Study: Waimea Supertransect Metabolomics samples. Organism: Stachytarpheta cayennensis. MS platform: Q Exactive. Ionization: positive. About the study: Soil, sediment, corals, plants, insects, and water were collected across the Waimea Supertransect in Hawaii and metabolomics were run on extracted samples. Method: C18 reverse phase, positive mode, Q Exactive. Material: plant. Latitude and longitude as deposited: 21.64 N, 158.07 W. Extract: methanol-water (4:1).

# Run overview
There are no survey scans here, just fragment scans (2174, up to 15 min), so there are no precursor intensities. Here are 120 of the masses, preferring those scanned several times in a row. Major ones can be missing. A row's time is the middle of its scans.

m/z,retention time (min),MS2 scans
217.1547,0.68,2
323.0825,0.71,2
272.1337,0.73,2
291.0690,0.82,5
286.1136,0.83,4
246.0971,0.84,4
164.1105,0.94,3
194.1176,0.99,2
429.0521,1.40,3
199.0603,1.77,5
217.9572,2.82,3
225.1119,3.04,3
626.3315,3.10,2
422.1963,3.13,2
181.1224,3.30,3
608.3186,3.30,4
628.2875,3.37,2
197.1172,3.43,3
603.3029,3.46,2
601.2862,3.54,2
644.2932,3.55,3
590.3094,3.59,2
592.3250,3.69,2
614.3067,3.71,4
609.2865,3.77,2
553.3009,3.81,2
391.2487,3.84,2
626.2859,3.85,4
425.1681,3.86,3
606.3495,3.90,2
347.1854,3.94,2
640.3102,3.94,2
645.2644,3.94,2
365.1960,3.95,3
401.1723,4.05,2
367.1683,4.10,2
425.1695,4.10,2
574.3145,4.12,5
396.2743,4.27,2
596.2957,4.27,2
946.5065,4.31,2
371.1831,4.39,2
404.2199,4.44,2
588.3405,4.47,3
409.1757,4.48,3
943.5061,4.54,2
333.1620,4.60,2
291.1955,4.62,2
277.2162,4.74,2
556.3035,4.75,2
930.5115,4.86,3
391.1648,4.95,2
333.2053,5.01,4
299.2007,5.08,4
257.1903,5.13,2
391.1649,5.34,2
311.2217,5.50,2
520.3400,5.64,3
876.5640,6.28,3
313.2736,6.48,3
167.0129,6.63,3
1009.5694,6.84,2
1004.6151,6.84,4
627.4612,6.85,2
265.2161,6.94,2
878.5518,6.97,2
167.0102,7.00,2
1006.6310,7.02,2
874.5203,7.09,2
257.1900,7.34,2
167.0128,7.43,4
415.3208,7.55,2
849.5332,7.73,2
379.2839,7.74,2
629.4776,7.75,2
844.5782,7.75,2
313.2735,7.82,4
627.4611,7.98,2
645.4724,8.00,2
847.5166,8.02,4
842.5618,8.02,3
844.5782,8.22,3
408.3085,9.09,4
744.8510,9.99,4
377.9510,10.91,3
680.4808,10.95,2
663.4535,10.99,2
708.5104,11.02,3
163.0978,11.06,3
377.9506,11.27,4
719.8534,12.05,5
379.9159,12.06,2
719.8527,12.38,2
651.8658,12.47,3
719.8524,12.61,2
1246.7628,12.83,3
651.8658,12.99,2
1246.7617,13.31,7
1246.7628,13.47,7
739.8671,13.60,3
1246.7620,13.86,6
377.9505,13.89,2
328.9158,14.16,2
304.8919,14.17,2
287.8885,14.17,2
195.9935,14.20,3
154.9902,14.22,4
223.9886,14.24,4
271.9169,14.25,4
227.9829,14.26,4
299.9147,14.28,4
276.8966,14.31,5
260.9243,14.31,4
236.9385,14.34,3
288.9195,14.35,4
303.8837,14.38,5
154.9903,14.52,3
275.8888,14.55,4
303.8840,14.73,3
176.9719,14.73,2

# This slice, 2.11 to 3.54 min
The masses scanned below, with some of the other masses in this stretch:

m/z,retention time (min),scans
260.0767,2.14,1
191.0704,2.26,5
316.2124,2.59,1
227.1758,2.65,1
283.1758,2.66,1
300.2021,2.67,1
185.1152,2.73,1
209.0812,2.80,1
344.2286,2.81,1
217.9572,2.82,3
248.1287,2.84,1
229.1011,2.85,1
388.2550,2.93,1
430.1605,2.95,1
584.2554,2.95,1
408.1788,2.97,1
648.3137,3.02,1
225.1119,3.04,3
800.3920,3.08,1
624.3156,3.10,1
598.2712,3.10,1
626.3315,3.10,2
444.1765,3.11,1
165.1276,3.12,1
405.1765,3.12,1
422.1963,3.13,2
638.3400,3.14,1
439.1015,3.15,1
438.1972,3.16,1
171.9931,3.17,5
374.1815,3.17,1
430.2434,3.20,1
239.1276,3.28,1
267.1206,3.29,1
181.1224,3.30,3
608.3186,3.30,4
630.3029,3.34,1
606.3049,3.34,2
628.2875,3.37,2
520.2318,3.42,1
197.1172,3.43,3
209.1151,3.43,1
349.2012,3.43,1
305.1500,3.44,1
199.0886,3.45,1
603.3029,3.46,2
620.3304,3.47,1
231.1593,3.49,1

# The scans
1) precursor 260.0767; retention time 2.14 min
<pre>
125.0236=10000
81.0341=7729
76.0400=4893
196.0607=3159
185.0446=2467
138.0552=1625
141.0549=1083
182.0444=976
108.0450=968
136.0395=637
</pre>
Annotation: Likely formula C10H13NO7 ([M+H]+, ion C10H14NO7+). Likely class: Carboxylic acids and derivatives.
Assigned peaks:
  76.0400 C2H6NO2+ (loss of C8H8O5)
  81.0341 C5H5O+ (loss of C5H9NO6)
  108.0450 C6H6NO+ (loss of C4H8O6)
  125.0236 C6H5O3+ (loss of C4H9NO4)
  136.0395 C7H6NO2+ (loss of C3H8O5)
  138.0552 C7H8NO2+ (loss of C3H6O5)
  141.0549 C7H9O3+ (loss of C3H5NO4)
  185.0446 C8H9O5+ (loss of C2H5NO2)
  196.0607 C9H10NO4+ (loss of CH2O2 + H2O)

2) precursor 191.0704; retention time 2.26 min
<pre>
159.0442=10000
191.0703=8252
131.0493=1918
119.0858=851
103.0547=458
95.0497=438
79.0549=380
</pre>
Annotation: The ion is C11H11O3+.
Assigned peaks:
  95.0497 C6H7O+ (loss of C5H4O2)
  103.0547 C8H7+ (loss of C3H4O3)
  119.0858 C9H11+ (loss of C2O3)
  131.0493 C9H7O+ (loss of C2H4O2)
  159.0442 C10H7O2+ (loss of CH4O)
  191.0703 C11H11O3+ (precursor)

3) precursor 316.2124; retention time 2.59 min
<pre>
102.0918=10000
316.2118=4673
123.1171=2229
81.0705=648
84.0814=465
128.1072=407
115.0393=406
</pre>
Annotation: Likely formula C16H29NO5 ([M+H]+, ion C16H30NO5+). Likely class: Fatty Acyls.
Assigned peaks:
  81.0705 C6H9+
  84.0814 C5H10N+
  102.0918 C5H12NO+
  115.0393 C5H7O3+
  123.1171 C9H15+ (loss of C7H15NO5)
  128.1072 C7H14NO+ (loss of C9H16O4)
  316.2118 C16H30NO5+ (precursor)
Chance of each structure for C16H29NO5 [M+H]+:
  0.11 COC(=O)CCC(=O)OCCN1C(C)(C)CC(O)CC1(C)C
  0.03 CC1(C)CC(OC(=O)CCCC(=O)O)CC(C)(C)N1CCO (in silico)
  0.03 COC(=O)CCC(=O)OC1CC(C)(C)N(CCO)C(C)(C)C1 (in silico)
  0.83 none of these

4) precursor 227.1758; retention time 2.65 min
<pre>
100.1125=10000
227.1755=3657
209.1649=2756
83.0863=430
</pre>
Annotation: The ion is C12H23N2O2+.
Assigned peaks:
  83.0863 C6H11+ (loss of C6H12N2O2)
  100.1125 C6H14N+ (loss of C6H9NO2)
  209.1649 C12H21N2O+ (loss of H2O)
  227.1755 C12H23N2O2+ (precursor)

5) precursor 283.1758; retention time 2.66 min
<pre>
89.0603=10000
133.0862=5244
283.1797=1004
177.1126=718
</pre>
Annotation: Best structure, with high confidence: Hexaethylene glycol, OCCOCCOCCOCCOCCOCCO (C12H26O7, [M+H]+). Likely class: Organooxygen compounds.
Assigned peaks:
  89.0603 C4H9O2+ (*CCOCCO)
  133.0862 C6H13O3+ (*CCOCCOCCO)
  177.1126 C8H17O4+ (*CCOCCOCCOCCO)
Chance of each structure for C12H26O7 [M+H]+:
  0.94 Hexaethylene glycol, OCCOCCOCCOCCOCCOCCO
  0.06 none of these

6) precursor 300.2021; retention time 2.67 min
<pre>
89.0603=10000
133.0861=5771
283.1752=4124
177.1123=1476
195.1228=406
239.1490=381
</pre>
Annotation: Comes out with scan 5, and the two masses fit one molecule, C12H26O7, as [M+H]+ there and [M+NH4]+ here. Best structure, with high confidence: Hexaethylene glycol, OCCOCCOCCOCCOCCOCCO (C12H26O7, [M+NH4]+). Likely class: Organooxygen compounds.
Assigned peaks:
  89.0603 C4H9O2+ (*CCOCCO)
  133.0861 C6H13O3+ (*CCOCCOCCO)
  195.1228 C8H19O5+ (*OCCOCCOCCOCCO)
  283.1752 C12H27O7+ (loss of NH3)
Chance of each structure for C12H26O7 [M+NH4]+:
  0.95 Hexaethylene glycol, OCCOCCOCCOCCOCCOCCO
  0.05 none of these

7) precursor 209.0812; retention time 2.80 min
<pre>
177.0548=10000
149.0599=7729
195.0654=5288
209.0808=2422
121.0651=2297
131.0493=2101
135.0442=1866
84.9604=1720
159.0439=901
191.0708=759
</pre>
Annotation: The ion is C11H13O4+.
Assigned peaks:
  121.0651 C8H9O+ (loss of C3H4O3)
  131.0493 C9H7O+ (loss of C2H6O3)
  135.0442 C8H7O2+ (loss of C3H6O2)
  149.0599 C9H9O2+ (loss of C2H4O2)
  159.0439 C10H7O2+
  177.0548 C10H9O3+ (loss of CH4O)
  191.0708 C11H11O3+ (loss of H2O)
  195.0654 C10H11O4+ (loss of CH2)
  209.0808 C11H13O4+ (precursor)

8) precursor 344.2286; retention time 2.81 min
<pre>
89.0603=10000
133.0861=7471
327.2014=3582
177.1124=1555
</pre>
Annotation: Best structure, with high confidence: heptaethylene glycol, OCCOCCOCCOCCOCCOCCOCCO (C14H30O8, [M+NH4]+). Likely class: Organooxygen compounds.
Assigned peaks:
  89.0603 C4H9O2+ (*CCOCCO)
  133.0861 C6H13O3+ (*CCOCCOCCO)
  177.1124 C8H17O4+ (*CCOCCOCCOCCO)
  327.2014 C14H31O8+ (loss of NH3)
Chance of each structure for C14H30O8 [M+NH4]+:
  0.96 heptaethylene glycol, OCCOCCOCCOCCOCCOCCOCCO
  0.04 none of these

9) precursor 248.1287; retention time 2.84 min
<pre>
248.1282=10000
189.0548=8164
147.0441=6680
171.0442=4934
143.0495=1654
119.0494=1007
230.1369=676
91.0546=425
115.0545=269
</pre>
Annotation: The ion is C14H18NO3+.
Assigned peaks:
  91.0546 C7H7+ (loss of C7H11NO3)
  119.0494 C8H7O+ (loss of C6H11NO2)
  143.0495 C10H7O+ (loss of C4H11NO2)
  147.0441 C9H7O2+ (loss of C5H11NO)
  171.0442 C11H7O2+
  189.0548 C11H9O3+ (loss of C3H9N)
  248.1282 C14H18NO3+ (precursor)

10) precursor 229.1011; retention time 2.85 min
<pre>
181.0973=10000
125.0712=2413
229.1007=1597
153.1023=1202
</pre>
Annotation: Tentatively cyclo(methionylpropyl), CSCCC1NC(=O)C2CCCN2C1=O or a related isomer (C10H16N2O2S, [M+H]+).
Assigned peaks:
  125.0712 C6H9N2O+ (loss of C4H8OS)
  153.1023 C8H13N2O+ (loss of C2H4OS)
  181.0973 C9H13N2O2+ (loss of CH4S)
  229.1007 C10H17N2O2S+ (precursor)

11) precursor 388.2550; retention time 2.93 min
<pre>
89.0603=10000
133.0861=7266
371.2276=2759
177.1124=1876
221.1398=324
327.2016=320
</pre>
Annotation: Best structure, with high confidence: Octaethylene glycol, OCCOCCOCCOCCOCCOCCOCCOCCO (C16H34O9, [M+NH4]+). Likely class: Organooxygen compounds.
Assigned peaks:
  89.0603 C4H9O2+ (*CCOCCO)
  133.0861 C6H13O3+ (*CCOCCOCCO)
  177.1124 C8H17O4+ (*CCOCCOCCOCCO)
  371.2276 C16H35O9+ (loss of NH3)
Chance of each structure for C16H34O9 [M+NH4]+:
  0.91 Octaethylene glycol, OCCOCCOCCOCCOCCOCCOCCOCCO
  0.09 none of these

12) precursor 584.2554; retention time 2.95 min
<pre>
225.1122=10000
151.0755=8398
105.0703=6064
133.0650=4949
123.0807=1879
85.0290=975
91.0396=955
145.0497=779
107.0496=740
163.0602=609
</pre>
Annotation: Likely formula C24H38O15 ([M+NH4]+, ion C24H42NO15+).
Assigned peaks:
  85.0290 C4H5O2+
  91.0396 C3H7O3+
  105.0703 C8H9+
  107.0496 C7H7O+
  123.0807 C8H11O+
  133.0650 C9H9O+
  145.0497 C6H9O4+
  151.0755 C9H11O2+
  163.0602 C6H11O5+
  225.1122 C12H17O4+

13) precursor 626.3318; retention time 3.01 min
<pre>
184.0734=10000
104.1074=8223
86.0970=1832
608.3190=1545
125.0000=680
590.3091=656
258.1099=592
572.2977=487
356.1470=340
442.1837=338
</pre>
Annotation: Likely formula C28H52NO12P ([M+H]+, ion C28H53NO12P+).
Assigned peaks:
  86.0970 C5H12N+
  104.1074 C5H14NO+
  125.0000 C2H6O4P+
  184.0734 C5H15NO4P+
  590.3091 C28H49NO10P+ (loss of 2 H2O)

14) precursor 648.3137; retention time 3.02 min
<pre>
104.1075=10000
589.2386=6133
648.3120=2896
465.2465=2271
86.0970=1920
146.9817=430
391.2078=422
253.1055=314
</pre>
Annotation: Likely formula C28H52NO12P ([M+Na]+, ion C28H52NNaO12P+).
Assigned peaks:
  86.0970 C5H12N+
  104.1075 C5H14NO+
  146.9817 C2H5NaO4P+
  589.2386 C25H43NaO12P+ (loss of C3H9N)
  648.3120 C28H52NNaO12P+ (precursor)

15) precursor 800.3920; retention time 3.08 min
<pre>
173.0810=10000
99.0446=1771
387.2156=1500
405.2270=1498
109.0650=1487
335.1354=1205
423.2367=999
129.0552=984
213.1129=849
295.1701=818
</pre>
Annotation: Low-mass fragments fit 129.0552 C6H9O3+, 109.0650 C7H9O+, 99.0446 C5H7O2+.

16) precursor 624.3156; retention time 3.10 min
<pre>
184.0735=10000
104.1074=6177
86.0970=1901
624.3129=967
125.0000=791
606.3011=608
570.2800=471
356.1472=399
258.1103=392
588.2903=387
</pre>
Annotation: Ion formula probably C28H51NO12P+.
Assigned peaks:
  86.0970 C5H12N+
  104.1074 C5H14NO+
  125.0000 C2H6O4P+
  184.0735 C5H15NO4P+
  624.3129 C28H51NO12P+ (precursor)

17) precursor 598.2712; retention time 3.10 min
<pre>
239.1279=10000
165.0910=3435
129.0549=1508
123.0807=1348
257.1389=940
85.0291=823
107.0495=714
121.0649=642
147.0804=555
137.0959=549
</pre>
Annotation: Likely formula C25H40O15 ([M+NH4]+, ion C25H44NO15+).
Assigned peaks:
  85.0291 C4H5O2+
  107.0495 C7H7O+
  121.0649 C8H9O+
  123.0807 C8H11O+
  129.0549 C6H9O3+
  137.0959 C9H13O+
  147.0804 C10H11O+
  165.0910 C10H13O2+
  239.1279 C13H19O4+
  257.1389 C13H21O5+

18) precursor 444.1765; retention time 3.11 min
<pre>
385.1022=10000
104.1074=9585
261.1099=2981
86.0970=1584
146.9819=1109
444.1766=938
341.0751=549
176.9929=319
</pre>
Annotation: Low-mass fragments fit 104.1074 C5H14NO+, 86.0970 C5H12N+. Possible markers: 104.1074 (choline).

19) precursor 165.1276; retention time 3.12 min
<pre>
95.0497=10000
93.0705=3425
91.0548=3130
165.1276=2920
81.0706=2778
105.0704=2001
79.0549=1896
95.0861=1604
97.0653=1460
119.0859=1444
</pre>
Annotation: The ion is C11H17O+.
Assigned peaks:
  79.0549 C6H7+ (loss of C5H10O)
  81.0706 C6H9+ (loss of C5H8O)
  91.0548 C7H7+ (loss of C4H10O)
  93.0705 C7H9+ (loss of C4H8O)
  95.0497 C6H7O+ (loss of C5H10)
  95.0861 C7H11+ (loss of C4H6O)
  97.0653 C6H9O+ (loss of C5H8)
  105.0704 C8H9+ (loss of C3H8O)
  119.0859 C9H11+ (loss of C2H6O)
  165.1276 C11H17O+ (precursor)

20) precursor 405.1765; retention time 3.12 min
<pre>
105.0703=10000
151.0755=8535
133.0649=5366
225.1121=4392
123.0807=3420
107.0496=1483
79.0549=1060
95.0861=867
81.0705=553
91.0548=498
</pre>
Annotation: Ranked ion formulas (unconfirmed): C18H29O10+ 0.60; C19H25N4O6+ 0.31; C19H33O5S2+ 0.09. Top candidate: [M+H]+ of C18H28O10. Under C18H29O10+: assigned ions: 225.1121 C12H17O4+, 151.0755 C9H11O2+, 133.0649 C9H9O+, 123.0807 C8H11O+, 107.0496 C7H7O+, 105.0703 C8H9+, 95.0861 C7H11+, 91.0548 C7H7+, 81.0705 C6H9+, 79.0549 C6H7+. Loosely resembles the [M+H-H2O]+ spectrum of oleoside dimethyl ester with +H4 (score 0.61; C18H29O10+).

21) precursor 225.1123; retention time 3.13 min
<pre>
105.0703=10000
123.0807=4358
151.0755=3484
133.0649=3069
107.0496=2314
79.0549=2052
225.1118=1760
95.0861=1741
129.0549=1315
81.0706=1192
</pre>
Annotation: The ion is C12H17O4+.
Assigned peaks:
  79.0549 C6H7+ (loss of C6H10O4)
  81.0706 C6H9+ (loss of C6H8O4)
  95.0861 C7H11+ (loss of C5H6O4)
  105.0703 C8H9+ (loss of C4H8O4)
  107.0496 C7H7O+ (loss of C5H10O3)
  123.0807 C8H11O+ (loss of C4H6O3)
  129.0549 C6H9O3+ (loss of C6H8O)
  133.0649 C9H9O+ (loss of C3H8O3)
  151.0755 C9H11O2+ (loss of C3H6O2)
  225.1118 C12H17O4+ (precursor)

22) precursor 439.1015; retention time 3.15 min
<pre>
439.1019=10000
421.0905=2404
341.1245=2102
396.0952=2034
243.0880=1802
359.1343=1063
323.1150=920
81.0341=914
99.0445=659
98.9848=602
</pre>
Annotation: Likely formula C17H19N4O8P ([M+H]+, ion C17H20N4O8P+).
Assigned peaks:
  81.0341 C5H5O+
  98.9848 H4O4P+
  99.0445 C5H7O2+
  341.1245 C17H17N4O4+ (loss of H3PO4)
  421.0905 C17H18N4O7P+ (loss of H2O)
  439.1019 C17H20N4O8P+ (precursor)
Chance of each structure for C17H19N4O8P [M+H]+:
  0.14 Cc1cc2nc3c(O)nc(=O)nc-3n(CC(O)C(O)C3COP(=O)(O)O3)c2cc1C
  0.86 none of these

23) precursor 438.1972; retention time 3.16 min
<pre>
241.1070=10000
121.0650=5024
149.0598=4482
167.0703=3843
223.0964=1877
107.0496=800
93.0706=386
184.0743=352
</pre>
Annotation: Likely formula C18H28O11 ([M+NH4]+, ion C18H32NO11+).
Assigned peaks:
  107.0496 C7H7O+
  121.0650 C8H9O+
  149.0598 C9H9O2+
  167.0703 C9H11O3+
  223.0964 C12H15O4+
  241.1070 C12H17O5+ (loss of C6H15NO6)

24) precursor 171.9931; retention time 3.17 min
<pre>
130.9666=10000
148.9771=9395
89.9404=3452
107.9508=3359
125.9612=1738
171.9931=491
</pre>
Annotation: Reads as inorganic or metal-containing ion.

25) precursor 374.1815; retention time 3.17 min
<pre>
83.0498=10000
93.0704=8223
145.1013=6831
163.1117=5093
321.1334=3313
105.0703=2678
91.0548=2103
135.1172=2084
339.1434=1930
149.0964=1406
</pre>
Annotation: Likely formula C17H24O8 ([M+NH4]+, ion C17H28NO8+). This scan alone may not settle the call.
Assigned peaks:
  83.0498 C5H7O+
  91.0548 C7H7+
  93.0704 C7H9+
  105.0703 C8H9+
  135.1172 C10H15+
  145.1013 C11H13+
  149.0964 C10H13O+
  163.1117 C11H15O+
  321.1334 C17H21O6+ (loss of 2 H2O + NH3)

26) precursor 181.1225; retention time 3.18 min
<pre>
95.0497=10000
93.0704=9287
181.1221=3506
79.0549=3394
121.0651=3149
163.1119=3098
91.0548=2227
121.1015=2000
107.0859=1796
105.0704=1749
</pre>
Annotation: The ion is C11H17O2+.
Assigned peaks:
  79.0549 C6H7+ (loss of C5H10O2)
  91.0548 C7H7+ (loss of C4H10O2)
  93.0704 C7H9+ (loss of C4H8O2)
  95.0497 C6H7O+ (loss of C5H10O)
  105.0704 C8H9+ (loss of C3H8O2)
  107.0859 C8H11+ (loss of C3H6O2)
  121.0651 C8H9O+ (loss of C3H8O)
  121.1015 C9H13+ (loss of C2H4O2)
  163.1119 C11H15O+ (loss of H2O)
  181.1221 C11H17O2+ (precursor)

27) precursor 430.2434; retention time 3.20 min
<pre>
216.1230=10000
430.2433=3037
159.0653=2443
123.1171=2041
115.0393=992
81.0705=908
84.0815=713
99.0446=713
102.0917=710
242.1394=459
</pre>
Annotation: [M+H]+ of C21H35NO8, probably COC(=O)CCC(=O)OCCN1C(C)(C)CC(OC(=O)CCC(=O)OC)CC1(C)C. Likely class: Carboxylic acids and derivatives.
Assigned peaks:
  81.0705 C6H9+
  84.0815 C5H10N+ tetrahydropyridinium (piperidine type)
  99.0446 C5H7O2+
  102.0917 C5H12NO+
  115.0393 C5H7O3+ (*C(=O)CCC(=O)OC)
  123.1171 C9H15+
  159.0653 C7H11O4+ (*CCOC(=O)CCC(=O)OC)
  216.1230 C10H18NO4+
  242.1394 C12H20NO4+ (loss of C9H16O4)
  430.2433 C21H36NO8+ (precursor)
Chance of each structure for C21H35NO8 [M+H]+:
  0.77 COC(=O)CCC(=O)OCCN1C(C)(C)CC(OC(=O)CCC(=O)OC)CC1(C)C
  0.23 none of these

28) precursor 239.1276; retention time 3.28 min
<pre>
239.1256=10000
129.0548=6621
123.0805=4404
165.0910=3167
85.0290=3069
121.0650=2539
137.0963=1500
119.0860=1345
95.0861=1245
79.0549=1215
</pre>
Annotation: Ranked ion formulas (unconfirmed): C13H19O4+ 0.76. Top candidate: [M+H]+ of C13H18O4. Under C13H19O4+: assigned ions: 165.0910 C10H13O2+, 137.0963 C9H13O+, 129.0548 C6H9O3+, 123.0805 C8H11O+, 121.0650 C8H9O+, 119.0860 C9H11+, 95.0861 C7H11+, 85.0290 C4H5O2+, 79.0549 C6H7+. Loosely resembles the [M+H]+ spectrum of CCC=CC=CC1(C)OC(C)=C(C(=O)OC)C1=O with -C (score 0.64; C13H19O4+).

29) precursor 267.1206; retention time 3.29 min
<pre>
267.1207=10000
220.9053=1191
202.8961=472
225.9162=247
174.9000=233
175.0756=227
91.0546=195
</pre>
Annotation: Reads as inorganic or metal-containing ion. This scan alone may not settle the call.

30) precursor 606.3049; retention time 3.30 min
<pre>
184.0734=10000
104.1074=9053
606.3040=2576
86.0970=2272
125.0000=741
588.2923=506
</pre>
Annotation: Ion formula probably C28H49NO11P+.
Assigned peaks:
  86.0970 C5H12N+
  104.1074 C5H14NO+
  125.0000 C2H6O4P+
  184.0734 C5H15NO4P+
  606.3040 C28H49NO11P+ (precursor)

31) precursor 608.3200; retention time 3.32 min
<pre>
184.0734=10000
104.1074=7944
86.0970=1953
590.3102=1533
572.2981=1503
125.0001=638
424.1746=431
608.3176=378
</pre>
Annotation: Likely formula C28H50NO11P ([M+H]+, ion C28H51NO11P+). This ion alone may not settle the call.
Assigned peaks:
  86.0970 C5H12N+
  104.1074 C5H14NO+
  125.0001 C2H6O4P+
  184.0734 C5H15NO4P+
  424.1746 C17H31NO9P+ (loss of C11H20O2)
  572.2981 C28H47NO9P+ (loss of 2 H2O)
  590.3102 C28H49NO10P+ (loss of H2O)
  608.3176 C28H51NO11P+ (precursor)

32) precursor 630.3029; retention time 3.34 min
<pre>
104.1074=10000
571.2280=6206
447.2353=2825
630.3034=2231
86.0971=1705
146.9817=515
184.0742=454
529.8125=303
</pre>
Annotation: Comes out with scan 31, and the two masses fit one molecule, C28H50NO11P, as [M+H]+ there and [M+Na]+ here. So this ion is probably C28H50NNaO11P+.
Assigned peaks:
  86.0971 C5H12N+
  104.1074 C5H14NO+
  146.9817 C2H5NaO4P+
  571.2280 C25H41NaO11P+ (loss of C3H9N)
  630.3034 C28H50NNaO11P+ (precursor)
Chance of each structure for C28H50NO11P [M+Na]+:
  0.09 2-(prostaglandin G2)-glycero-3-phosphocholine, CCCCCC(C=CC1C2CC(OO2)C1CC=CCCCC(=O)OC(CO)COP(=O)([O-])OCC[N+](C)(C)C)OO
  0.03 CCCCCC(O)C=CC1C(O)CC(O)C1CC=CCC(=O)OC(COC(C)=O)COP(=O)([O-])OCC[N+](C)(C)C
  0.88 none of these

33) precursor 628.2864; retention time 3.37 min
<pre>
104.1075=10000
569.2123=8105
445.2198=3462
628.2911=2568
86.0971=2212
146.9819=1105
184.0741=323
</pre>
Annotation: Low-mass fragments fit 104.1075 C5H14NO+, 86.0971 C5H12N+. Possible markers: 104.1075 (choline). Ranked ion formulas (unconfirmed): C28H48NNaO11P+ 0.19.

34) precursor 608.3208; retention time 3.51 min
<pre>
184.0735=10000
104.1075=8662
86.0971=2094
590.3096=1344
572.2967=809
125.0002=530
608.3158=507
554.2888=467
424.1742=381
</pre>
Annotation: Ranked ion formulas (unconfirmed): C28H51NO11P+ 0.72; C33H47NNaO8+ 0.28. Top candidate: [M+H]+ of C28H50NO11P. Under C28H51NO11P+: peaks explained: 590.3096 C28H49NO10P+, 554.2888 C28H45NO8P+, 184.0735 C5H15NO4P+, 125.0002 C2H6O4P+, 104.1075 C5H14NO+, 86.0971 C5H12N+.

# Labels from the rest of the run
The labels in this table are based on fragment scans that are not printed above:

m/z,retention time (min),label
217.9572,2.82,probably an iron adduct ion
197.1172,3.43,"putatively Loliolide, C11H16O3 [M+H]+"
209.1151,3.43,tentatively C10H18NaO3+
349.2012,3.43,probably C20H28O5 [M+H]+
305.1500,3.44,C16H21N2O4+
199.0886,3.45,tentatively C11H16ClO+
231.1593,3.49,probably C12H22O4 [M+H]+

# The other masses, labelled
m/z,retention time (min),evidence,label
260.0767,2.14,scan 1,probably C10H13NO7 [M+H]+
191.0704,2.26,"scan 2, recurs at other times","C11H11O3+ (perhaps background, or a peak's tail)"
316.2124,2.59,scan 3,probably C16H29NO5 [M+H]+
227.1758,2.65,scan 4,C12H23N2O2+
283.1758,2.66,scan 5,"Hexaethylene glycol, C12H26O7 [M+H]+, usually a lab contaminant"
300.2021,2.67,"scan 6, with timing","probably [M+NH4]+ of the molecule that gives 283.1758 (Hexaethylene glycol), usually a lab contaminant"
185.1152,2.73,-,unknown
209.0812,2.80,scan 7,C11H13O4+
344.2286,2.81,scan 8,"heptaethylene glycol, C14H30O8 [M+NH4]+, usually a lab contaminant"
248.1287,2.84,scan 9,C14H18NO3+
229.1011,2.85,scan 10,"tentatively cyclo(methionylpropyl) or an isomer, C10H16N2O2S [M+H]+"
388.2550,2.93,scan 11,"Octaethylene glycol, C16H34O9 [M+NH4]+, usually a lab contaminant"
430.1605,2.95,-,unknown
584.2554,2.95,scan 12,probably C24H38O15 [M+NH4]+
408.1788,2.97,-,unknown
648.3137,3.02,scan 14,probably C28H52NO12P [M+Na]+
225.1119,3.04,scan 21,C12H17O4+
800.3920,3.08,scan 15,unknown
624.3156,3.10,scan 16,tentatively C28H51NO12P+
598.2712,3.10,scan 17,probably C25H40O15 [M+NH4]+
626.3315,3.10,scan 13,probably C28H52NO12P [M+H]+
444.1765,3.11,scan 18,unknown
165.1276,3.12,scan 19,C11H17O+
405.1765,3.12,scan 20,unknown
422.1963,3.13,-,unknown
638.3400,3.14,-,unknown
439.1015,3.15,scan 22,probably C17H19N4O8P [M+H]+
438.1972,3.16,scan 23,probably C18H28O11 [M+NH4]+
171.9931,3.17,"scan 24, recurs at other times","probably an inorganic or metal-containing ion (perhaps background, or a peak's tail)"
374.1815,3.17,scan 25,probably C17H24O8 [M+NH4]+
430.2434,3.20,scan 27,"likely COC(=O)CCC(=O)OCCN1C(C)(C)CC(OC(=O)CCC(=O)OC)CC1(C)C, C21H35NO8 [M+H]+, usually a lab contaminant"
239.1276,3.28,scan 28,unknown
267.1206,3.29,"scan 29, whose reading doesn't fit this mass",unknown
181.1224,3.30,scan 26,C11H17O2+
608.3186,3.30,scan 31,probably C28H50NO11P [M+H]+
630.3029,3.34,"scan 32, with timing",probably [M+Na]+ of the molecule that gives 608.3186 (C28H50NO11P)
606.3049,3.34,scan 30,tentatively C28H49NO11P+
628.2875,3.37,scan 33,unknown
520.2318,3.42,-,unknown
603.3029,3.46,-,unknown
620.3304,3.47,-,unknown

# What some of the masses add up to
- At 2.66 min, 2 masses probably come from one molecule, Hexaethylene glycol (C12H26O7), usually a lab contaminant: 283.1758 [M+H]+ and 300.2021 [M+NH4]+.
- At 3.30 min, 2 masses probably come from one molecule, C28H50NO11P: 608.3186 [M+H]+ and 630.3029 [M+Na]+.